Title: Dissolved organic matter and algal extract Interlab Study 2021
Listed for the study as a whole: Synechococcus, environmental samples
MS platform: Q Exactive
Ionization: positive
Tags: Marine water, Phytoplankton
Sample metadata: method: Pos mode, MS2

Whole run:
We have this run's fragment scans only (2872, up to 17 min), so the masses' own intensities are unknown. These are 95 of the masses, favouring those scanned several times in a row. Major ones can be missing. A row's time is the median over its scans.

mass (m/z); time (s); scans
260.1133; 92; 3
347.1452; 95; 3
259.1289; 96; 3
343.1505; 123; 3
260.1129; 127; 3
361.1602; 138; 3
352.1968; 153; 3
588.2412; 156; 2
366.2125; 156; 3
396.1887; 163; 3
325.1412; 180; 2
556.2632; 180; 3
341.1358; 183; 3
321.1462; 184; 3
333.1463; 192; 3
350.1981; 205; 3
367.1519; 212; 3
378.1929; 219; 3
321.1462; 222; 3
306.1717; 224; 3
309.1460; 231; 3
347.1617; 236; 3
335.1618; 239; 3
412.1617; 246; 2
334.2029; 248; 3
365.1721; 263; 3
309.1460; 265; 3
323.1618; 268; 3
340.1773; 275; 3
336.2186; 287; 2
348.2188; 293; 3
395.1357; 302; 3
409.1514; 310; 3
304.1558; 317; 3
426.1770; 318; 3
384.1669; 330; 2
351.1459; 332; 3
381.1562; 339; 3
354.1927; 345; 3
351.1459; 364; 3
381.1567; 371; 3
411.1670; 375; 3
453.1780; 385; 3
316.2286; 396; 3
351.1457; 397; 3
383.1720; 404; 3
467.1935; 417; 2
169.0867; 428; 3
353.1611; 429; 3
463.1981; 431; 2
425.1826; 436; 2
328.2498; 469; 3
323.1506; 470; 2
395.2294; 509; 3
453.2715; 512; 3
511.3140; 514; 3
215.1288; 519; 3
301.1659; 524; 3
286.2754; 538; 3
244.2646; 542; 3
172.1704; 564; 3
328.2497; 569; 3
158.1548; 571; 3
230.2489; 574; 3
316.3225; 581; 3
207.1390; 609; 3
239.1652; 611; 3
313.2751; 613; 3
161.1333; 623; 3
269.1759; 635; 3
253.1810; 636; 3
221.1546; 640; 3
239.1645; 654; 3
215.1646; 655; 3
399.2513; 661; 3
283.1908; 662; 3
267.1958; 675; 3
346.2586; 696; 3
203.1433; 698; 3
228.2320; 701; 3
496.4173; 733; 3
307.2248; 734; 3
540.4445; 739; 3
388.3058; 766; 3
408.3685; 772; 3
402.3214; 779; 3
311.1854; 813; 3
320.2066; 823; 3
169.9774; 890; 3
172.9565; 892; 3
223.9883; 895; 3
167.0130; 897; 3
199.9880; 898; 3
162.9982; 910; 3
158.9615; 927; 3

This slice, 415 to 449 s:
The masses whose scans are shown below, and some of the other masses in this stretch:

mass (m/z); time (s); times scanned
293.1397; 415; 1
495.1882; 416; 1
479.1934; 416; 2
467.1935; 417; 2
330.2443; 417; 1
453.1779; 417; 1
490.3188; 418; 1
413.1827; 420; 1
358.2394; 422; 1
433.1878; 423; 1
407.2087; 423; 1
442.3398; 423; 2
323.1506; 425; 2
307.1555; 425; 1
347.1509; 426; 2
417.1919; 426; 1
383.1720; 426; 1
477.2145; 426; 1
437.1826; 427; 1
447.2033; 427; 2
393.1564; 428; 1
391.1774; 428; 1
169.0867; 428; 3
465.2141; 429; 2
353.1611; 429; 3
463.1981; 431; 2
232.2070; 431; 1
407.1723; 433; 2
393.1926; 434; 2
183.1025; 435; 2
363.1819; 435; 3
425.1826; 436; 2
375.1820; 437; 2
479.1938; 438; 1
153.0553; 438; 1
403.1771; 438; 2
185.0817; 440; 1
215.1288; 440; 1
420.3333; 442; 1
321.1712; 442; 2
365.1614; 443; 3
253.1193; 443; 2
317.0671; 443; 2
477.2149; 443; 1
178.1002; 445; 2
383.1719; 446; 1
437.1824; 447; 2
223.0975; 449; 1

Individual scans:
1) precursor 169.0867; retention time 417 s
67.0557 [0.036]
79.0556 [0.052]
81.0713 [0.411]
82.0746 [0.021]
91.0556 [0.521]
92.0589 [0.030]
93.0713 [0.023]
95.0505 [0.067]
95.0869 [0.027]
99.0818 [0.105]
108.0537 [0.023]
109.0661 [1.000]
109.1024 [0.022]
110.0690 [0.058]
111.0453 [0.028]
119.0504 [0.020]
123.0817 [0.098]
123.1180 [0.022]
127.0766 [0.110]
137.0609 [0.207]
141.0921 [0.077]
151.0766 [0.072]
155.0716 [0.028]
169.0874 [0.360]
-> The ion is C9H13O3+. Estimated probability 1.00.
Fragment ions:
  m/z 169.0874 C9H13O3+ (precursor)
  m/z 151.0766 C9H11O2+ (loss of H2O)
  m/z 141.0921 C8H13O2+ (loss of CO)
  m/z 137.0609 C8H9O2+ (loss of CH4O)
  m/z 127.0766 C7H11O2+ (loss of C2H2O)
  m/z 109.0661 C7H9O+ (loss of C2H4O2)
  m/z 99.0818 C6H11O+ (loss of C3H2O2)
  m/z 95.0505 C6H7O+ (loss of C3H6O2)
  m/z 91.0556 C7H7+ (loss of C2H6O3)
  m/z 81.0713 C6H9+ (loss of C3H4O3)
  m/z 79.0556 C6H7+ (loss of C3H6O3)

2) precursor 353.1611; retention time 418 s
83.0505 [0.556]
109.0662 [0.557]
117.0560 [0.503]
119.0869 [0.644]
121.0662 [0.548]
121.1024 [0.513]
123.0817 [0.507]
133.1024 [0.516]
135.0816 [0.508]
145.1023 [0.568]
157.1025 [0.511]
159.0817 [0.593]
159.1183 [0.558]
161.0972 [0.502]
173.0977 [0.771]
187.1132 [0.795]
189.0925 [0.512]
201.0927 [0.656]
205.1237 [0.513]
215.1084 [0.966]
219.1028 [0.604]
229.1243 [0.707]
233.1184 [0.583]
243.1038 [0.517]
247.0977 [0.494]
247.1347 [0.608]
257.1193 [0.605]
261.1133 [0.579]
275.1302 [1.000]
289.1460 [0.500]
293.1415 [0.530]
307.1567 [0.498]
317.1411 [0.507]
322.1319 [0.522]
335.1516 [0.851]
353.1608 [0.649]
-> Likely formula C18H24O7 ([M+H]+, ion C18H25O7+). Estimated probability 0.87.
Fragment ions:
  m/z 353.1608 C18H25O7+ (precursor)
  m/z 335.1516 C18H23O6+ (loss of H2O)
  m/z 317.1411 C18H21O5+ (loss of 2 H2O)
  m/z 307.1567 C17H23O5+ (loss of CH2O2)
  m/z 293.1415 C16H21O5+ (loss of C2H4O2)
  m/z 289.1460 C17H21O4+ (loss of CH2O2 + H2O)
  m/z 275.1302 C16H19O4+ (loss of C2H6O3)
  m/z 257.1193 C16H17O3+
  m/z 247.1347 C15H19O3+ (loss of C3H6O4)
  m/z 243.1038 C15H15O3+
  m/z 233.1184 C14H17O3+ (loss of C4H8O4)
  m/z 229.1243 C15H17O2+ (loss of C3H8O5)
  m/z 219.1028 C13H15O3+ (loss of C5H10O4)
  m/z 215.1084 C14H15O2+ (loss of C4H10O5)
  m/z 205.1237 C13H17O2+ (loss of C5H8O5)
  m/z 201.0927 C13H13O2+ (loss of C5H12O5)
  m/z 189.0925 C12H13O2+ (loss of C6H12O5)
  m/z 187.1132 C13H15O+ (loss of C5H10O6)
  m/z 173.0977 C12H13O+ (loss of C6H12O6)
  m/z 161.0972 C11H13O+ (loss of C7H12O6)
  m/z 159.1183 C12H15+ (loss of C6H10O7)
  m/z 159.0817 C11H11O+ (loss of C7H14O6)
  m/z 157.1025 C12H13+ (loss of C6H12O7)
  m/z 121.0662 C8H9O+
  m/z 119.0869 C9H11+
  m/z 117.0560 C5H9O3+
  m/z 109.0662 C7H9O+
  m/z 83.0505 C5H7O+

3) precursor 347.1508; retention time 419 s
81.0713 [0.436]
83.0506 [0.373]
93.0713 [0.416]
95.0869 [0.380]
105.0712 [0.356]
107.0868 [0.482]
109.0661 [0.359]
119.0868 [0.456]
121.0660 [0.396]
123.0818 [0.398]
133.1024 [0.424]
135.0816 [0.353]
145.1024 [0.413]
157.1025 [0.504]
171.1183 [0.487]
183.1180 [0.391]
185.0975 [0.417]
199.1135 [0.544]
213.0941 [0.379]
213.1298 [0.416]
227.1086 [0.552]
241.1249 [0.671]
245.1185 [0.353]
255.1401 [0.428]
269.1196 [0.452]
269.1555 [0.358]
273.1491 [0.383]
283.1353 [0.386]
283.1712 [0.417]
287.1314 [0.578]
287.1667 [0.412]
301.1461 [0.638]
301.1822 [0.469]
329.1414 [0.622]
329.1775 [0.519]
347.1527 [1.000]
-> The ion is C19H23O6+. Estimated probability 1.00.
Fragment ions:
  m/z 347.1527 C19H23O6+ (precursor)
  m/z 329.1414 C19H21O5+ (loss of H2O)
  m/z 301.1461 C18H21O4+ (loss of CH2O2)
  m/z 283.1353 C18H19O3+ (loss of CH2O2 + H2O)
  m/z 269.1555 C18H21O2+ (loss of CH2O4)
  m/z 269.1196 C17H17O3+ (loss of C2H6O3)
  m/z 255.1401 C17H19O2+ (loss of C2H4O4)
  m/z 245.1185 C15H17O3+ (loss of C4H6O3)
  m/z 241.1249 C16H17O2+ (loss of C3H6O4)
  m/z 227.1086 C15H15O2+ (loss of C4H8O4)
  m/z 213.1298 C15H17O+ (loss of C4H6O5)
  m/z 199.1135 C14H15O+ (loss of C5H8O5)
  m/z 185.0975 C13H13O+ (loss of C6H10O5)
  m/z 183.1180 C14H15+ (loss of C5H8O6)
  m/z 171.1183 C13H15+ (loss of C6H8O6)
  m/z 157.1025 C12H13+ (loss of C7H10O6)
  m/z 121.0660 C8H9O+
  m/z 119.0868 C9H11+
  m/z 109.0661 C7H9O+
  m/z 107.0868 C8H11+
  m/z 105.0712 C8H9+
  m/z 95.0869 C7H11+
  m/z 93.0713 C7H9+
  m/z 83.0506 C5H7O+
  m/z 81.0713 C6H9+

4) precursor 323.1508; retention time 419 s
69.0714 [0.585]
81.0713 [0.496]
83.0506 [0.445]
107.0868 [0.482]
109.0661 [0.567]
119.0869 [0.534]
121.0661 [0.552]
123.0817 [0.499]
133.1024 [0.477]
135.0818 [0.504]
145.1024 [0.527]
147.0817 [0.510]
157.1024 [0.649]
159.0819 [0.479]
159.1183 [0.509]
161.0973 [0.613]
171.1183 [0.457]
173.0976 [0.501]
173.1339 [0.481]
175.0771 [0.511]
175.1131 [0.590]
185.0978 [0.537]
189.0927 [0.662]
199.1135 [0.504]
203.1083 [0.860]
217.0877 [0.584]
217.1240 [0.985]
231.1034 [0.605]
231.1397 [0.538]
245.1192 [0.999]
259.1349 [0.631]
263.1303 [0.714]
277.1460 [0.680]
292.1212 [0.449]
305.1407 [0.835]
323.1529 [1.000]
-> Likely formula C17H22O6 ([M+H]+, ion C17H23O6+). Estimated probability 0.90.
Fragment ions:
  m/z 323.1529 C17H23O6+ (precursor)
  m/z 305.1407 C17H21O5+ (loss of H2O)
  m/z 277.1460 C16H21O4+ (loss of CH2O2)
  m/z 263.1303 C15H19O4+ (loss of C2H4O2)
  m/z 259.1349 C16H19O3+ (loss of CH2O2 + H2O)
  m/z 245.1192 C15H17O3+ (loss of C2H6O3)
  m/z 231.1397 C15H19O2+ (loss of C2H4O4)
  m/z 231.1034 C14H15O3+ (loss of C3H8O3)
  m/z 217.1240 C14H17O2+ (loss of C3H6O4)
  m/z 217.0877 C13H13O3+ (loss of C4H10O3)
  m/z 203.1083 C13H15O2+ (loss of C4H8O4)
  m/z 199.1135 C14H15O+ (loss of C3H8O5)
  m/z 189.0927 C12H13O2+ (loss of C5H10O4)
  m/z 185.0978 C13H13O+ (loss of C4H10O5)
  m/z 175.1131 C12H15O+ (loss of C5H8O5)
  m/z 175.0771 C11H11O2+ (loss of C6H12O4)
  m/z 173.1339 C13H17+ (loss of C4H6O6)
  m/z 173.0976 C12H13O+ (loss of C5H10O5)
  m/z 171.1183 C13H15+ (loss of C4H8O6)
  m/z 161.0973 C11H13O+ (loss of C6H10O5)
  m/z 159.1183 C12H15+ (loss of C5H8O6)
  m/z 159.0819 C11H11O+ (loss of C6H12O5)
  m/z 157.1024 C12H13+ (loss of C5H10O6)
  m/z 147.0817 C10H11O+ (loss of C7H12O5)
  m/z 121.0661 C8H9O+
  m/z 119.0869 C9H11+
  m/z 109.0661 C7H9O+
  m/z 107.0868 C8H11+
  m/z 83.0506 C5H7O+
  m/z 81.0713 C6H9+
  m/z 69.0714 C5H9+

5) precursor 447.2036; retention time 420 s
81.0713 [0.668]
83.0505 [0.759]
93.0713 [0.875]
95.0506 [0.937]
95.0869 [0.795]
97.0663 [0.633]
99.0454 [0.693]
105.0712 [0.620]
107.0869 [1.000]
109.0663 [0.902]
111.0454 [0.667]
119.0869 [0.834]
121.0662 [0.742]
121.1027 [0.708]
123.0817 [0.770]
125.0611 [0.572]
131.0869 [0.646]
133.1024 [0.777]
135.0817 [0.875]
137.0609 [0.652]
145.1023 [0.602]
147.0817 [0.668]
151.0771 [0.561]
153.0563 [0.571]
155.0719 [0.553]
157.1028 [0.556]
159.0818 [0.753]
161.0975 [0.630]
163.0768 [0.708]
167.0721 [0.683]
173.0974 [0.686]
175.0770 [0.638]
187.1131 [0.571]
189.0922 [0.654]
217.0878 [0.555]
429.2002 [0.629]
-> The ion is C24H31O8+. Estimated probability 1.00.
Fragment ions:
  m/z 217.0878 C13H13O3+
  m/z 189.0922 C12H13O2+
  m/z 187.1131 C13H15O+
  m/z 175.0770 C11H11O2+
  m/z 173.0974 C12H13O+
  m/z 167.0721 C9H11O3+
  m/z 163.0768 C10H11O2+
  m/z 161.0975 C11H13O+
  m/z 159.0818 C11H11O+
  m/z 157.1028 C12H13+
  m/z 155.0719 C8H11O3+
  m/z 153.0563 C8H9O3+
  m/z 151.0771 C9H11O2+
  m/z 147.0817 C10H11O+
  m/z 137.0609 C8H9O2+
  m/z 131.0869 C10H11+
  m/z 125.0611 C7H9O2+
  m/z 121.0662 C8H9O+
  m/z 119.0869 C9H11+
  m/z 111.0454 C6H7O2+
  m/z 109.0663 C7H9O+
  m/z 107.0869 C8H11+
  m/z 105.0712 C8H9+
  m/z 99.0454 C5H7O2+
  m/z 97.0663 C6H9O+
  m/z 95.0869 C7H11+
  m/z 95.0506 C6H7O+
  m/z 93.0713 C7H9+
  m/z 83.0505 C5H7O+
  m/z 81.0713 C6H9+

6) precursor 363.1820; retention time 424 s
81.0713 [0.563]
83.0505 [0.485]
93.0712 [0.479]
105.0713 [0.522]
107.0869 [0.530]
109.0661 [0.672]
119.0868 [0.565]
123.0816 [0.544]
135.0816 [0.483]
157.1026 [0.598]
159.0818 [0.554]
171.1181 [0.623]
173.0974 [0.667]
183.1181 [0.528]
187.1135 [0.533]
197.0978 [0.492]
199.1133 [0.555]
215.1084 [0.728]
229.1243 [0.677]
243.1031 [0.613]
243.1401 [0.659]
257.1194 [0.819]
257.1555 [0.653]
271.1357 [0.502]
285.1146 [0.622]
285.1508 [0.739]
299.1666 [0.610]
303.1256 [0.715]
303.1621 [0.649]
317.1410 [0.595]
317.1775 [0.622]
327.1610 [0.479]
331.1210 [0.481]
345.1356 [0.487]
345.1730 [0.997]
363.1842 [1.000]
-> Likely formula C20H26O6 ([M+H]+, ion C20H27O6+). Estimated probability 0.86.
Fragment ions:
  m/z 363.1842 C20H27O6+ (precursor)
  m/z 345.1730 C20H25O5+ (loss of H2O)
  m/z 327.1610 C20H23O4+ (loss of 2 H2O)
  m/z 317.1775 C19H25O4+ (loss of CH2O2)
  m/z 317.1410 C18H21O5+ (loss of C2H6O)
  m/z 303.1621 C18H23O4+ (loss of C2H4O2)
  m/z 303.1256 C17H19O5+ (loss of C3H8O)
  m/z 299.1666 C19H23O3+ (loss of CH2O2 + H2O)
  m/z 285.1508 C18H21O3+ (loss of C2H6O3)
  m/z 285.1146 C17H17O4+
  m/z 271.1357 C17H19O3+ (loss of C3H8O3)
  m/z 257.1555 C17H21O2+ (loss of C3H6O4)
  m/z 257.1194 C16H17O3+ (loss of C4H10O3)
  m/z 243.1401 C16H19O2+ (loss of C4H8O4)
  m/z 243.1031 C15H15O3+ (loss of C5H12O3)
  m/z 229.1243 C15H17O2+ (loss of C5H10O4)
  m/z 215.1084 C14H15O2+ (loss of C6H12O4)
  m/z 199.1133 C14H15O+ (loss of C6H12O5)
  m/z 197.0978 C14H13O+ (loss of C6H14O5)
  m/z 187.1135 C13H15O+ (loss of C7H12O5)
  m/z 183.1181 C14H15+ (loss of C6H12O6)
  m/z 173.0974 C12H13O+ (loss of C8H14O5)
  m/z 171.1181 C13H15+ (loss of C7H12O6)
  m/z 159.0818 C11H11O+
  m/z 157.1026 C12H13+
  m/z 119.0868 C9H11+
  m/z 109.0661 C7H9O+
  m/z 107.0869 C8H11+
  m/z 105.0713 C8H9+
  m/z 93.0712 C7H9+
  m/z 83.0505 C5H7O+
  m/z 81.0713 C6H9+

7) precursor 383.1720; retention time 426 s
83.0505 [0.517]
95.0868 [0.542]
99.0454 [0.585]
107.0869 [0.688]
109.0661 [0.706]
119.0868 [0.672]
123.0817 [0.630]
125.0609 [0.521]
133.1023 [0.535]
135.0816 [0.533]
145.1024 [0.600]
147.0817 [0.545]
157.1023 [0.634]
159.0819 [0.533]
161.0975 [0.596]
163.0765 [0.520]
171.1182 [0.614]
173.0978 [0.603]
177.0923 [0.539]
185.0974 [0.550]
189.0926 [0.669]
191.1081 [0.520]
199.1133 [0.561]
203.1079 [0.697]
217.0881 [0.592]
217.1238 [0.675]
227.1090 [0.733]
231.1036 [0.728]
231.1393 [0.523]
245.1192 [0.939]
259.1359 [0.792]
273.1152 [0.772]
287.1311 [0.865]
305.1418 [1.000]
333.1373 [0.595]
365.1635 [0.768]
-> Likely formula C19H26O8 ([M+H]+, ion C19H27O8+). Estimated probability 0.92.
Fragment ions:
  m/z 365.1635 C19H25O7+ (loss of H2O)
  m/z 333.1373 C18H21O6+
  m/z 305.1418 C17H21O5+ (loss of C2H6O3)
  m/z 287.1311 C17H19O4+
  m/z 273.1152 C16H17O4+
  m/z 259.1359 C16H19O3+ (loss of C3H8O5)
  m/z 245.1192 C15H17O3+ (loss of C4H10O5)
  m/z 231.1393 C15H19O2+ (loss of C4H8O6)
  m/z 231.1036 C14H15O3+ (loss of C5H12O5)
  m/z 217.1238 C14H17O2+ (loss of C5H10O6)
  m/z 217.0881 C13H13O3+ (loss of C6H14O5)
  m/z 203.1079 C13H15O2+ (loss of C6H12O6)
  m/z 199.1133 C14H15O+ (loss of C5H12O7)
  m/z 191.1081 C12H15O2+ (loss of C7H12O6)
  m/z 189.0926 C12H13O2+ (loss of C7H14O6)
  m/z 185.0974 C13H13O+ (loss of C6H14O7)
  m/z 177.0923 C11H13O2+
  m/z 173.0978 C12H13O+
  m/z 171.1182 C13H15+
  m/z 163.0765 C10H11O2+
  m/z 161.0975 C11H13O+
  m/z 159.0819 C11H11O+
  m/z 157.1023 C12H13+
  m/z 147.0817 C10H11O+
  m/z 125.0609 C7H9O2+
  m/z 119.0868 C9H11+
  m/z 109.0661 C7H9O+
  m/z 107.0869 C8H11+
  m/z 99.0454 C5H7O2+
  m/z 95.0868 C7H11+
  m/z 83.0505 C5H7O+

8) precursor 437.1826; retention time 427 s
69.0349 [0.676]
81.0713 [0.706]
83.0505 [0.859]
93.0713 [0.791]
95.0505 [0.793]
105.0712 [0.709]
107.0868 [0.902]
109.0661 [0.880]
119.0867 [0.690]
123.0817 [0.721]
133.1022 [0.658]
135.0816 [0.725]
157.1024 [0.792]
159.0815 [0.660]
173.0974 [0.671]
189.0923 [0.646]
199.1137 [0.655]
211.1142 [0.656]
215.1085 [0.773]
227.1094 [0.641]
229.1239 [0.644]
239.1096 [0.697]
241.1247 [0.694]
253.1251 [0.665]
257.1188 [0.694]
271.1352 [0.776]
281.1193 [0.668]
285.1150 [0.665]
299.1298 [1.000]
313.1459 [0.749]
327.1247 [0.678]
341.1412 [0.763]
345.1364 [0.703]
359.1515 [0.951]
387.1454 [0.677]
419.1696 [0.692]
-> Likely formula C22H28O9 ([M+H]+, ion C22H29O9+). Estimated probability 0.84.
Fragment ions:
  m/z 359.1515 C20H23O6+ (loss of C2H6O3)
  m/z 345.1364 C19H21O6+ (loss of C3H8O3)
  m/z 341.1412 C20H21O5+
  m/z 327.1247 C19H19O5+
  m/z 313.1459 C19H21O4+ (loss of C3H8O5)
  m/z 299.1298 C18H19O4+ (loss of C4H10O5)
  m/z 285.1150 C17H17O4+ (loss of C5H12O5)
  m/z 271.1352 C17H19O3+ (loss of C5H10O6)
  m/z 257.1188 C16H17O3+ (loss of C6H12O6)
  m/z 253.1251 C17H17O2+ (loss of C5H12O7)
  m/z 241.1247 C16H17O2+ (loss of C6H12O7)
  m/z 239.1096 C16H15O2+ (loss of C6H14O7)
  m/z 229.1239 C15H17O2+
  m/z 227.1094 C15H15O2+
  m/z 215.1085 C14H15O2+
  m/z 211.1142 C15H15O+
  m/z 199.1137 C14H15O+
  m/z 189.0923 C12H13O2+
  m/z 173.0974 C12H13O+
  m/z 159.0815 C11H11O+
  m/z 157.1024 C12H13+
  m/z 119.0867 C9H11+
  m/z 109.0661 C7H9O+
  m/z 107.0868 C8H11+
  m/z 105.0712 C8H9+
  m/z 95.0505 C6H7O+
  m/z 93.0713 C7H9+
  m/z 83.0505 C5H7O+
  m/z 81.0713 C6H9+
  m/z 69.0349 C4H5O+

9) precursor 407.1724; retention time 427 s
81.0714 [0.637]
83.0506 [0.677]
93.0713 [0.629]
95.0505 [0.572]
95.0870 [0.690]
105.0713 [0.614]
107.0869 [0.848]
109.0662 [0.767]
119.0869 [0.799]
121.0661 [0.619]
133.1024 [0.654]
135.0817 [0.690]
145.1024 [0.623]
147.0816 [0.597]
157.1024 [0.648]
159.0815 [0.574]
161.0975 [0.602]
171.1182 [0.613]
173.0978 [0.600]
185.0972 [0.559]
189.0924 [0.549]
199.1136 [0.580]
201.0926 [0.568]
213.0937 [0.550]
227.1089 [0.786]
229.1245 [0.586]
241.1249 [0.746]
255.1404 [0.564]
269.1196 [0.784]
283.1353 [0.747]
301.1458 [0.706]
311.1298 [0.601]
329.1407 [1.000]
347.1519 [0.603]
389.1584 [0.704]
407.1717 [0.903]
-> The ion is C21H27O8+. Estimated probability 1.00.
Fragment ions:
  m/z 407.1717 C21H27O8+ (precursor)
  m/z 347.1519 C19H23O6+ (loss of C2H4O2)
  m/z 329.1407 C19H21O5+ (loss of C2H6O3)
  m/z 311.1298 C19H19O4+
  m/z 301.1458 C18H21O4+ (loss of C3H6O4)
  m/z 283.1353 C18H19O3+ (loss of C3H8O5)
  m/z 269.1196 C17H17O3+ (loss of C4H10O5)
  m/z 255.1404 C17H19O2+ (loss of C4H8O6)
  m/z 241.1249 C16H17O2+ (loss of C5H10O6)
  m/z 229.1245 C15H17O2+ (loss of C6H10O6)
  m/z 227.1089 C15H15O2+ (loss of C6H12O6)
  m/z 213.0937 C14H13O2+ (loss of C7H14O6)
  m/z 201.0926 C13H13O2+
  m/z 199.1136 C14H15O+
  m/z 189.0924 C12H13O2+
  m/z 185.0972 C13H13O+
  m/z 173.0978 C12H13O+
  m/z 171.1182 C13H15+
  m/z 161.0975 C11H13O+
  m/z 159.0815 C11H11O+
  m/z 157.1024 C12H13+
  m/z 147.0816 C10H11O+
  m/z 121.0661 C8H9O+
  m/z 119.0869 C9H11+
  m/z 109.0662 C7H9O+
  m/z 107.0869 C8H11+
  m/z 105.0713 C8H9+
  m/z 95.0870 C7H11+
  m/z 95.0505 C6H7O+
  m/z 93.0713 C7H9+
  m/z 83.0506 C5H7O+
  m/z 81.0714 C6H9+

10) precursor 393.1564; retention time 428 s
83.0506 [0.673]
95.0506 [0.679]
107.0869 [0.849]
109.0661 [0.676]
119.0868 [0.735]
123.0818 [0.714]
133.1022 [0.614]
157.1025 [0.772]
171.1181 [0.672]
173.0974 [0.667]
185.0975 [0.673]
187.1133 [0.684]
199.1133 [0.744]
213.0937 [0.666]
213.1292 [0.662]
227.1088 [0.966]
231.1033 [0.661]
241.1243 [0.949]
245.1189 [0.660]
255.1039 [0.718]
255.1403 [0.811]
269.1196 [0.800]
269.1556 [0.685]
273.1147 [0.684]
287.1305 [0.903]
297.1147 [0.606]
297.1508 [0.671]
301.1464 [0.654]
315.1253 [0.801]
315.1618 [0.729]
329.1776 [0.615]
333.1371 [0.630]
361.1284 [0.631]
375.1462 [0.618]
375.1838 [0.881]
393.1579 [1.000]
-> The ion is C20H25O8+. Estimated probability 0.91.
Fragment ions:
  m/z 393.1579 C20H25O8+ (precursor)
  m/z 375.1462 C20H23O7+ (loss of H2O)
  m/z 333.1371 C18H21O6+ (loss of C2H4O2)
  m/z 315.1618 C19H23O4+ (loss of CH2O4)
  m/z 315.1253 C18H19O5+ (loss of C2H6O3)
  m/z 301.1464 C18H21O4+ (loss of C2H4O4)
  m/z 297.1508 C19H21O3+ (loss of CH4O5)
  m/z 297.1147 C18H17O4+
  m/z 287.1305 C17H19O4+ (loss of C3H6O4)
  m/z 273.1147 C16H17O4+ (loss of C4H8O4)
  m/z 269.1556 C18H21O2+ (loss of C2H4O6)
  m/z 269.1196 C17H17O3+ (loss of C3H8O5)
  m/z 255.1403 C17H19O2+ (loss of C3H6O6)
  m/z 255.1039 C16H15O3+ (loss of C4H10O5)
  m/z 245.1189 C15H17O3+ (loss of C5H8O5)
  m/z 241.1243 C16H17O2+ (loss of C4H8O6)
  m/z 231.1033 C14H15O3+ (loss of C6H10O5)
  m/z 227.1088 C15H15O2+ (loss of C5H10O6)
  m/z 213.1292 C15H17O+ (loss of C5H8O7)
  m/z 213.0937 C14H13O2+ (loss of C6H12O6)
  m/z 199.1133 C14H15O+ (loss of C6H10O7)
  m/z 187.1133 C13H15O+
  m/z 185.0975 C13H13O+
  m/z 173.0974 C12H13O+
  m/z 171.1181 C13H15+
  m/z 157.1025 C12H13+
  m/z 119.0868 C9H11+
  m/z 109.0661 C7H9O+
  m/z 107.0869 C8H11+
  m/z 95.0506 C6H7O+
  m/z 83.0506 C5H7O+

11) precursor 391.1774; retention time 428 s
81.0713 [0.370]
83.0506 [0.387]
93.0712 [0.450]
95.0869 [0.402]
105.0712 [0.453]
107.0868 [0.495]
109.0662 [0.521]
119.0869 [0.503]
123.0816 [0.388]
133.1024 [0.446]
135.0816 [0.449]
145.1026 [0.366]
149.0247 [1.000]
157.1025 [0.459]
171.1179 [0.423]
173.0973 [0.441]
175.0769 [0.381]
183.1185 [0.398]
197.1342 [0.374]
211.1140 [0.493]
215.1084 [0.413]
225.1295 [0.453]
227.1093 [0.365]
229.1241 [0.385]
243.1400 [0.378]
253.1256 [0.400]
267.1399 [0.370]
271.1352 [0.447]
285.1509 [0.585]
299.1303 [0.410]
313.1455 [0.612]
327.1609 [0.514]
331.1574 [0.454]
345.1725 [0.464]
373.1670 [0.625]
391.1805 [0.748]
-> The ion is C21H27O7+. Estimated probability 1.00.
Fragment ions:
  m/z 391.1805 C21H27O7+ (precursor)
  m/z 373.1670 C21H25O6+ (loss of H2O)
  m/z 345.1725 C20H25O5+ (loss of CH2O2)
  m/z 331.1574 C19H23O5+ (loss of C2H4O2)
  m/z 313.1455 C19H21O4+ (loss of C2H6O3)
  m/z 299.1303 C18H19O4+ (loss of C3H8O3)
  m/z 285.1509 C18H21O3+ (loss of C3H6O4)
  m/z 271.1352 C17H19O3+ (loss of C4H8O4)
  m/z 267.1399 C18H19O2+ (loss of C3H8O5)
  m/z 253.1256 C17H17O2+ (loss of C4H10O5)
  m/z 243.1400 C16H19O2+ (loss of C5H8O5)
  m/z 229.1241 C15H17O2+ (loss of C6H10O5)
  m/z 227.1093 C15H15O2+ (loss of C6H12O5)
  m/z 225.1295 C16H17O+ (loss of C5H10O6)
  m/z 215.1084 C14H15O2+ (loss of C7H12O5)
  m/z 211.1140 C15H15O+ (loss of C6H12O6)
  m/z 197.1342 C15H17+ (loss of C6H10O7)
  m/z 183.1185 C14H15+
  m/z 175.0769 C11H11O2+
  m/z 173.0973 C12H13O+
  m/z 171.1179 C13H15+
  m/z 157.1025 C12H13+
  m/z 149.0247 C8H5O3+
  m/z 119.0869 C9H11+
  m/z 109.0662 C7H9O+
  m/z 107.0868 C8H11+
  m/z 105.0712 C8H9+
  m/z 95.0869 C7H11+
  m/z 93.0712 C7H9+
  m/z 83.0506 C5H7O+
  m/z 81.0713 C6H9+

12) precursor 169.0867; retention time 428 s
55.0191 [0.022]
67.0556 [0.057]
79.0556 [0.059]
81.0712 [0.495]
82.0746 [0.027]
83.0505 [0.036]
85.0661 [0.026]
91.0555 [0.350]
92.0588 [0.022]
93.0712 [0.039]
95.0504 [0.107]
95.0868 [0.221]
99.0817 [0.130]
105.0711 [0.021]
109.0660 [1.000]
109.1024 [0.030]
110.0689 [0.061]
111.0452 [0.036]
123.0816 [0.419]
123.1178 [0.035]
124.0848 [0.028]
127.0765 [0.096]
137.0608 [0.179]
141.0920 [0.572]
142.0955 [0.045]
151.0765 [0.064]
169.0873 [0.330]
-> The ion is C9H13O3+. Estimated probability 1.00.
Fragment ions:
  m/z 169.0873 C9H13O3+ (precursor)
  m/z 151.0765 C9H11O2+ (loss of H2O)
  m/z 141.0920 C8H13O2+ (loss of CO)
  m/z 137.0608 C8H9O2+ (loss of CH4O)
  m/z 127.0765 C7H11O2+ (loss of C2H2O)
  m/z 109.0660 C7H9O+ (loss of C2H4O2)
  m/z 99.0817 C6H11O+ (loss of C3H2O2)
  m/z 95.0868 C7H11+ (loss of C2H2O3)
  m/z 95.0504 C6H7O+ (loss of C3H6O2)
  m/z 91.0555 C7H7+ (loss of C2H6O3)
  m/z 81.0712 C6H9+ (loss of C3H4O3)
  m/z 79.0556 C6H7+ (loss of C3H6O3)
  m/z 67.0556 C5H7+ (loss of C4H6O3)

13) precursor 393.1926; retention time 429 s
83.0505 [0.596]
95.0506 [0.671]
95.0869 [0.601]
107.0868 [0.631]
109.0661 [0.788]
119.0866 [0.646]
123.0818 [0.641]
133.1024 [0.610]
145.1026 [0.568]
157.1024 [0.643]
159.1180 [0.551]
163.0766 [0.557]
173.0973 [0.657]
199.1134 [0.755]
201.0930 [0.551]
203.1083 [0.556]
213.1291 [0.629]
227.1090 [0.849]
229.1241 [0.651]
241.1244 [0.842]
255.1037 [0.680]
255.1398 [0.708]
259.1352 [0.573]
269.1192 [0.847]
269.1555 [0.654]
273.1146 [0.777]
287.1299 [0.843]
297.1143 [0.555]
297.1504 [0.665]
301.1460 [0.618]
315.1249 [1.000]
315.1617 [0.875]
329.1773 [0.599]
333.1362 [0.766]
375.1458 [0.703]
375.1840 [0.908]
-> Likely formula C21H28O7 ([M+H]+, ion C21H29O7+). Estimated probability 0.84.
Fragment ions:
  m/z 375.1840 C21H27O6+ (loss of H2O)
  m/z 333.1362 C18H21O6+ (loss of C3H8O)
  m/z 329.1773 C20H25O4+ (loss of CH2O2 + H2O)
  m/z 315.1617 C19H23O4+ (loss of C2H6O3)
  m/z 315.1249 C18H19O5+
  m/z 301.1460 C18H21O4+ (loss of C3H8O3)
  m/z 297.1504 C19H21O3+
  m/z 297.1143 C18H17O4+
  m/z 287.1299 C17H19O4+ (loss of C4H10O3)
  m/z 273.1146 C16H17O4+ (loss of C5H12O3)
  m/z 269.1555 C18H21O2+ (loss of C3H8O5)
  m/z 259.1352 C16H19O3+ (loss of C5H10O4)
  m/z 255.1398 C17H19O2+ (loss of C4H10O5)
  m/z 241.1244 C16H17O2+ (loss of C5H12O5)
  m/z 229.1241 C15H17O2+ (loss of C6H12O5)
  m/z 227.1090 C15H15O2+ (loss of C6H14O5)
  m/z 213.1291 C15H17O+ (loss of C6H12O6)
  m/z 203.1083 C13H15O2+ (loss of C8H14O5)
  m/z 201.0930 C13H13O2+ (loss of C8H16O5)
  m/z 199.1134 C14H15O+ (loss of C7H14O6)
  m/z 173.0973 C12H13O+
  m/z 163.0766 C10H11O2+
  m/z 159.1180 C12H15+
  m/z 157.1024 C12H13+
  m/z 119.0866 C9H11+
  m/z 109.0661 C7H9O+
  m/z 107.0868 C8H11+
  m/z 95.0869 C7H11+
  m/z 95.0506 C6H7O+
  m/z 83.0505 C5H7O+

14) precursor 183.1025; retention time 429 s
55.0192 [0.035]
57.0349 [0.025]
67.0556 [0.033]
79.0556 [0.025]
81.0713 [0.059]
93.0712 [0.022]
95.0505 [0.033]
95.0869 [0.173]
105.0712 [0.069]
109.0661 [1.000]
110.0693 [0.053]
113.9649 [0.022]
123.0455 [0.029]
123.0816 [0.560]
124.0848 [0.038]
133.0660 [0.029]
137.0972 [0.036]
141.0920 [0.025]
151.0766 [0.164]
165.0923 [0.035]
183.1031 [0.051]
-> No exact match. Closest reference: 2-Methyl-5-(prop-1-en-2-yl)cyclohex-3-enone, C=C(C)C1C=CC(C)C(=O)C1 ([M+H]+ 151.1117), shifted by +31.9898 (+O2). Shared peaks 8, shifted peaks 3. Ion C10H15O3+, neutral C10H14O3. The scaffold is a hypothesis.
Fragment ions:
  m/z 183.1031 C10H15O3+ (precursor)
  m/z 165.0923 C10H13O2+ (loss of H2O)
  m/z 141.0920 C8H13O2+ (loss of C2H2O)
  m/z 123.0455 C7H7O2+ (loss of C3H8O)
  m/z 109.0661 C7H9O+ (loss of C3H6O2)
  m/z 105.0712 C8H9+ (loss of C2H6O3)
  m/z 95.0869 C7H11+ (loss of C3H4O3)
  m/z 95.0505 C6H7O+ (loss of C4H8O2)
  m/z 93.0712 C7H9+ (loss of C3H6O3)
  m/z 81.0713 C6H9+ (loss of C4H6O3)

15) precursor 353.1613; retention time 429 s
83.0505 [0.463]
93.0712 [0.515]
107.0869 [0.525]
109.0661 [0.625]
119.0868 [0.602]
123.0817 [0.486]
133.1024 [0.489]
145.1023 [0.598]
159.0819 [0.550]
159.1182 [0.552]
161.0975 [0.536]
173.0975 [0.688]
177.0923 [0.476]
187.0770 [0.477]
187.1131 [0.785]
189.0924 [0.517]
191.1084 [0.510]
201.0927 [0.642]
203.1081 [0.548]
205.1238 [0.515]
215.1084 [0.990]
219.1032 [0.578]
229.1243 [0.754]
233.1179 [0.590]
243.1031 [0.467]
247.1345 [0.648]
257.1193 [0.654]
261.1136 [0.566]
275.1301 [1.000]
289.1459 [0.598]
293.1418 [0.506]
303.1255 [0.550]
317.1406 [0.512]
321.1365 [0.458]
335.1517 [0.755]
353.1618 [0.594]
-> Likely formula C18H24O7 ([M+H]+, ion C18H25O7+). Estimated probability 0.87.
Fragment ions:
  m/z 353.1618 C18H25O7+ (precursor)
  m/z 335.1517 C18H23O6+ (loss of H2O)
  m/z 321.1365 C17H21O6+ (loss of CH4O)
  m/z 317.1406 C18H21O5+ (loss of 2 H2O)
  m/z 303.1255 C17H19O5+
  m/z 293.1418 C16H21O5+ (loss of C2H4O2)
  m/z 289.1459 C17H21O4+ (loss of CH2O2 + H2O)
  m/z 275.1301 C16H19O4+ (loss of C2H6O3)
  m/z 261.1136 C15H17O4+ (loss of C3H8O3)
  m/z 257.1193 C16H17O3+
  m/z 247.1345 C15H19O3+ (loss of C3H6O4)
  m/z 243.1031 C15H15O3+
  m/z 229.1243 C15H17O2+ (loss of C3H8O5)
  m/z 219.1032 C13H15O3+ (loss of C5H10O4)
  m/z 215.1084 C14H15O2+ (loss of C4H10O5)
  m/z 205.1238 C13H17O2+ (loss of C5H8O5)
  m/z 203.1081 C13H15O2+ (loss of C5H10O5)
  m/z 201.0927 C13H13O2+ (loss of C5H12O5)
  m/z 191.1084 C12H15O2+ (loss of C6H10O5)
  m/z 189.0924 C12H13O2+ (loss of C6H12O5)
  m/z 187.1131 C13H15O+ (loss of C5H10O6)
  m/z 187.0770 C12H11O2+ (loss of C6H14O5)
  m/z 177.0923 C11H13O2+ (loss of C7H12O5)
  m/z 173.0975 C12H13O+ (loss of C6H12O6)
  m/z 161.0975 C11H13O+ (loss of C7H12O6)
  m/z 159.1182 C12H15+ (loss of C6H10O7)
  m/z 159.0819 C11H11O+ (loss of C7H14O6)
  m/z 119.0868 C9H11+
  m/z 109.0661 C7H9O+
  m/z 107.0869 C8H11+
  m/z 93.0712 C7H9+
  m/z 83.0505 C5H7O+

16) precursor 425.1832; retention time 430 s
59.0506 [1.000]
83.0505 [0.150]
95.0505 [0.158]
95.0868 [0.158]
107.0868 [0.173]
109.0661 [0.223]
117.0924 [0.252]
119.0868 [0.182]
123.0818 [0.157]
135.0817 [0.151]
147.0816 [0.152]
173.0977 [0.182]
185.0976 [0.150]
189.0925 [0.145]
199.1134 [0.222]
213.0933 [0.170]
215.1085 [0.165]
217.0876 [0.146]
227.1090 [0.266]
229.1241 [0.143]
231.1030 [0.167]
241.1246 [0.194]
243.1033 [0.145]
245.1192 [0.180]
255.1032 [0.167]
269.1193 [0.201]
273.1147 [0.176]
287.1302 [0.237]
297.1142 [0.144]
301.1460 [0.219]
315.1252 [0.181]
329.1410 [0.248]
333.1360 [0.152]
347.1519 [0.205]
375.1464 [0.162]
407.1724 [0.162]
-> Likely formula C21H28O9 ([M+H]+, ion C21H29O9+). Estimated probability 0.96.
Fragment ions:
  m/z 407.1724 C21H27O8+ (loss of H2O)
  m/z 375.1464 C20H23O7+
  m/z 347.1519 C19H23O6+ (loss of C2H6O3)
  m/z 333.1360 C18H21O6+ (loss of C3H8O3)
  m/z 329.1410 C19H21O5+
  m/z 315.1252 C18H19O5+
  m/z 301.1460 C18H21O4+ (loss of C3H8O5)
  m/z 297.1142 C18H17O4+
  m/z 287.1302 C17H19O4+ (loss of C4H10O5)
  m/z 273.1147 C16H17O4+ (loss of C5H12O5)
  m/z 245.1192 C15H17O3+ (loss of C6H12O6)
  m/z 243.1033 C15H15O3+ (loss of C6H14O6)
  m/z 241.1246 C16H17O2+ (loss of C5H12O7)
  m/z 231.1030 C14H15O3+ (loss of C7H14O6)
  m/z 229.1241 C15H17O2+ (loss of C6H12O7)
  m/z 227.1090 C15H15O2+ (loss of C6H14O7)
  m/z 217.0876 C13H13O3+
  m/z 215.1085 C14H15O2+
  m/z 213.0933 C14H13O2+
  m/z 199.1134 C14H15O+
  m/z 189.0925 C12H13O2+
  m/z 185.0976 C13H13O+
  m/z 173.0977 C12H13O+
  m/z 147.0816 C10H11O+
  m/z 119.0868 C9H11+
  m/z 117.0924 C6H13O2+
  m/z 109.0661 C7H9O+
  m/z 107.0868 C8H11+
  m/z 95.0868 C7H11+
  m/z 95.0505 C6H7O+
  m/z 83.0505 C5H7O+
  m/z 59.0506 C3H7O+

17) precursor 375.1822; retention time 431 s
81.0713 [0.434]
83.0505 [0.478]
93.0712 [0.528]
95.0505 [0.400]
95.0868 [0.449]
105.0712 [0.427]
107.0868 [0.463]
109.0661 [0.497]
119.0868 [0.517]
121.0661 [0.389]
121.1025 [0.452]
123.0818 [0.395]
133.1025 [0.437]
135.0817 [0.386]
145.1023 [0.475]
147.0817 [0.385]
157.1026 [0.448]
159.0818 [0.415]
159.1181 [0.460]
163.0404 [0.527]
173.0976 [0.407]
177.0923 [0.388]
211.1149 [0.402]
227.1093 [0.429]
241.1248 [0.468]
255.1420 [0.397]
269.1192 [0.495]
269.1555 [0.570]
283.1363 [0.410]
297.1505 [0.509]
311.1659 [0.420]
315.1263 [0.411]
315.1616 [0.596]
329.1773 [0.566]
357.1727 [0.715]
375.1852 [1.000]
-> The ion is C21H27O6+. Estimated probability 1.00.
Fragment ions:
  m/z 375.1852 C21H27O6+ (precursor)
  m/z 357.1727 C21H25O5+ (loss of H2O)
  m/z 329.1773 C20H25O4+ (loss of CH2O2)
  m/z 315.1616 C19H23O4+ (loss of C2H4O2)
  m/z 315.1263 C18H19O5+ (loss of C3H8O)
  m/z 297.1505 C19H21O3+ (loss of C2H6O3)
  m/z 283.1363 C18H19O3+ (loss of C3H8O3)
  m/z 269.1555 C18H21O2+ (loss of C3H6O4)
  m/z 269.1192 C17H17O3+ (loss of C4H10O3)
  m/z 241.1248 C16H17O2+ (loss of C5H10O4)
  m/z 227.1093 C15H15O2+ (loss of C6H12O4)
  m/z 177.0923 C11H13O2+ (loss of C10H14O4)
  m/z 173.0976 C12H13O+
  m/z 163.0404 C9H7O3+
  m/z 159.1181 C12H15+
  m/z 159.0818 C11H11O+
  m/z 157.1026 C12H13+
  m/z 147.0817 C10H11O+
  m/z 121.0661 C8H9O+
  m/z 119.0868 C9H11+
  m/z 109.0661 C7H9O+
  m/z 107.0868 C8H11+
  m/z 105.0712 C8H9+
  m/z 95.0868 C7H11+
  m/z 95.0505 C6H7O+
  m/z 93.0712 C7H9+
  m/z 83.0505 C5H7O+
  m/z 81.0713 C6H9+

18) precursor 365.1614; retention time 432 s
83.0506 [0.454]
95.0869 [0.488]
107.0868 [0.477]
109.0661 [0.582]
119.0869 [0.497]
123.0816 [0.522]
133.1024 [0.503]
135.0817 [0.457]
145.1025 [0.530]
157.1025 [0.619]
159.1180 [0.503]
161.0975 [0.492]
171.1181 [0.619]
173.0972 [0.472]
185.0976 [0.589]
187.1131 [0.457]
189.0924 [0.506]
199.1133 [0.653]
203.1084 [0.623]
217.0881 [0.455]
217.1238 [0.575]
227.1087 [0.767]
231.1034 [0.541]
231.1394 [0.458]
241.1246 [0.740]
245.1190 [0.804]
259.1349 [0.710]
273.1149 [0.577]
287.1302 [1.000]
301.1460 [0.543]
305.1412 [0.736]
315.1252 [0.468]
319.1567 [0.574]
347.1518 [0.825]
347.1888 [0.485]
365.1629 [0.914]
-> Likely formula C19H24O7 ([M+H]+, ion C19H25O7+). Estimated probability 0.85.
Fragment ions:
  m/z 365.1629 C19H25O7+ (precursor)
  m/z 347.1518 C19H23O6+ (loss of H2O)
  m/z 319.1567 C18H23O5+ (loss of CH2O2)
  m/z 315.1252 C18H19O5+
  m/z 305.1412 C17H21O5+ (loss of C2H4O2)
  m/z 301.1460 C18H21O4+ (loss of CH2O2 + H2O)
  m/z 287.1302 C17H19O4+ (loss of C2H6O3)
  m/z 273.1149 C16H17O4+ (loss of C3H8O3)
  m/z 259.1349 C16H19O3+ (loss of C3H6O4)
  m/z 245.1190 C15H17O3+ (loss of C4H8O4)
  m/z 241.1246 C16H17O2+ (loss of C3H8O5)
  m/z 231.1394 C15H19O2+ (loss of C4H6O5)
  m/z 231.1034 C14H15O3+ (loss of C5H10O4)
  m/z 227.1087 C15H15O2+ (loss of C4H10O5)
  m/z 217.1238 C14H17O2+ (loss of C5H8O5)
  m/z 217.0881 C13H13O3+ (loss of C6H12O4)
  m/z 203.1084 C13H15O2+ (loss of C6H10O5)
  m/z 199.1133 C14H15O+ (loss of C5H10O6)
  m/z 189.0924 C12H13O2+ (loss of C7H12O5)
  m/z 187.1131 C13H15O+ (loss of C6H10O6)
  m/z 185.0976 C13H13O+ (loss of C6H12O6)
  m/z 173.0972 C12H13O+ (loss of C7H12O6)
  m/z 171.1181 C13H15+ (loss of C6H10O7)
  m/z 161.0975 C11H13O+
  m/z 159.1180 C12H15+
  m/z 157.1025 C12H13+
  m/z 119.0869 C9H11+
  m/z 109.0661 C7H9O+
  m/z 107.0868 C8H11+
  m/z 95.0869 C7H11+
  m/z 83.0506 C5H7O+

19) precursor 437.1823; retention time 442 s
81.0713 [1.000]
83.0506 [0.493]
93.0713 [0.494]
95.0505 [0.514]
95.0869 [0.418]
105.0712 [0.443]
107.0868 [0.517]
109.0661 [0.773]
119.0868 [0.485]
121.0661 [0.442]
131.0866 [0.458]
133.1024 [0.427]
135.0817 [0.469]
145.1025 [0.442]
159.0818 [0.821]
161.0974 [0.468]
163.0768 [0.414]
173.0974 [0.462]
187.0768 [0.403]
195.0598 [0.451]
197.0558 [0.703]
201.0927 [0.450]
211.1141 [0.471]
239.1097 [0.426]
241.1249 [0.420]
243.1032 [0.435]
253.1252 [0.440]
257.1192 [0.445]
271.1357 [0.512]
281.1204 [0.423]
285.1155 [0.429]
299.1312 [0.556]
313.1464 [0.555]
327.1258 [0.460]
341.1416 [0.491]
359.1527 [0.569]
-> Likely formula C22H28O9 ([M+H]+, ion C22H29O9+). Estimated probability 0.83.
Fragment ions:
  m/z 359.1527 C20H23O6+ (loss of C2H6O3)
  m/z 341.1416 C20H21O5+
  m/z 327.1258 C19H19O5+
  m/z 313.1464 C19H21O4+ (loss of C3H8O5)
  m/z 299.1312 C18H19O4+ (loss of C4H10O5)
  m/z 285.1155 C17H17O4+ (loss of C5H12O5)
  m/z 271.1357 C17H19O3+ (loss of C5H10O6)
  m/z 257.1192 C16H17O3+ (loss of C6H12O6)
  m/z 253.1252 C17H17O2+ (loss of C5H12O7)
  m/z 243.1032 C15H15O3+ (loss of C7H14O6)
  m/z 241.1249 C16H17O2+ (loss of C6H12O7)
  m/z 239.1097 C16H15O2+ (loss of C6H14O7)
  m/z 211.1141 C15H15O+
  m/z 201.0927 C13H13O2+
  m/z 187.0768 C12H11O2+
  m/z 173.0974 C12H13O+
  m/z 163.0768 C10H11O2+
  m/z 161.0974 C11H13O+
  m/z 159.0818 C11H11O+
  m/z 131.0866 C10H11+
  m/z 121.0661 C8H9O+
  m/z 119.0868 C9H11+
  m/z 109.0661 C7H9O+
  m/z 107.0868 C8H11+
  m/z 105.0712 C8H9+
  m/z 95.0869 C7H11+
  m/z 95.0505 C6H7O+
  m/z 93.0713 C7H9+
  m/z 83.0506 C5H7O+
  m/z 81.0713 C6H9+

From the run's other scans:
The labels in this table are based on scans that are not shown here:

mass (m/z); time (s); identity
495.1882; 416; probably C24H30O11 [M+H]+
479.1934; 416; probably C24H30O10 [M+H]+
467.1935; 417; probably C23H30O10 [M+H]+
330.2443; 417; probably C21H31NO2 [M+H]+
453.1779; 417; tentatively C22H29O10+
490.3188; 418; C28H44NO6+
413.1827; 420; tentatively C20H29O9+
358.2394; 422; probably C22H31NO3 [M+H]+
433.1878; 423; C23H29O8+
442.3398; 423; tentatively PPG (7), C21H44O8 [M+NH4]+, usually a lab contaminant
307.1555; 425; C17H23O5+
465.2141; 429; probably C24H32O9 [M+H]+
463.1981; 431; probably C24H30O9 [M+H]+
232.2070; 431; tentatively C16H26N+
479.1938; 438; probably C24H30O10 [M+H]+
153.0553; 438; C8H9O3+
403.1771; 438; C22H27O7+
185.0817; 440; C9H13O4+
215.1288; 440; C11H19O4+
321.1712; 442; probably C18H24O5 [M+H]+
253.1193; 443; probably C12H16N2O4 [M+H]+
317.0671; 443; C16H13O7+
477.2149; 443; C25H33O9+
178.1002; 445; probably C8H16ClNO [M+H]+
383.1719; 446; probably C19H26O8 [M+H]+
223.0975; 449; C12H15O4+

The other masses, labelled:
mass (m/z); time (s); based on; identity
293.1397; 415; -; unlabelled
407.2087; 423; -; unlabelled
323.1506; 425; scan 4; probably C17H22O6 [M+H]+
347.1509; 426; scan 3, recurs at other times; C19H23O6+ (perhaps background, or a peak's tail)
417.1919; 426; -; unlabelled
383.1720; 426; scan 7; probably C19H26O8 [M+H]+
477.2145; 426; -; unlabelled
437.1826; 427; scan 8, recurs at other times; probably C22H28O9 [M+H]+ (perhaps background, or a peak's tail)
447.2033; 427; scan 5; C24H31O8+
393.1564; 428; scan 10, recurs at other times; C20H25O8+ (perhaps background, or a peak's tail)
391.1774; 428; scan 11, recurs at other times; C21H27O7+ (perhaps background, or a peak's tail)
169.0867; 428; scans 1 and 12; C9H13O3+
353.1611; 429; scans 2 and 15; probably C18H24O7 [M+H]+
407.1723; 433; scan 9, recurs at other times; C21H27O8+ (perhaps background, or a peak's tail)
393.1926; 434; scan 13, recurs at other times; probably C21H28O7 [M+H]+ (perhaps background, or a peak's tail)
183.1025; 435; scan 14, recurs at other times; probably C10H14O3 [M+H]+ (perhaps background, or a peak's tail)
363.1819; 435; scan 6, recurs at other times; probably C20H26O6 [M+H]+ (perhaps background, or a peak's tail)
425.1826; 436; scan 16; probably C21H28O9 [M+H]+
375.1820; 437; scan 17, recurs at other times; C21H27O6+ (perhaps background, or a peak's tail)
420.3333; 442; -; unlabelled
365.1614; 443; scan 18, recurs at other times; probably C19H24O7 [M+H]+ (perhaps background, or a peak's tail)
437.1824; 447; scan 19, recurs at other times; probably C22H28O9 [M+H]+ (perhaps background, or a peak's tail)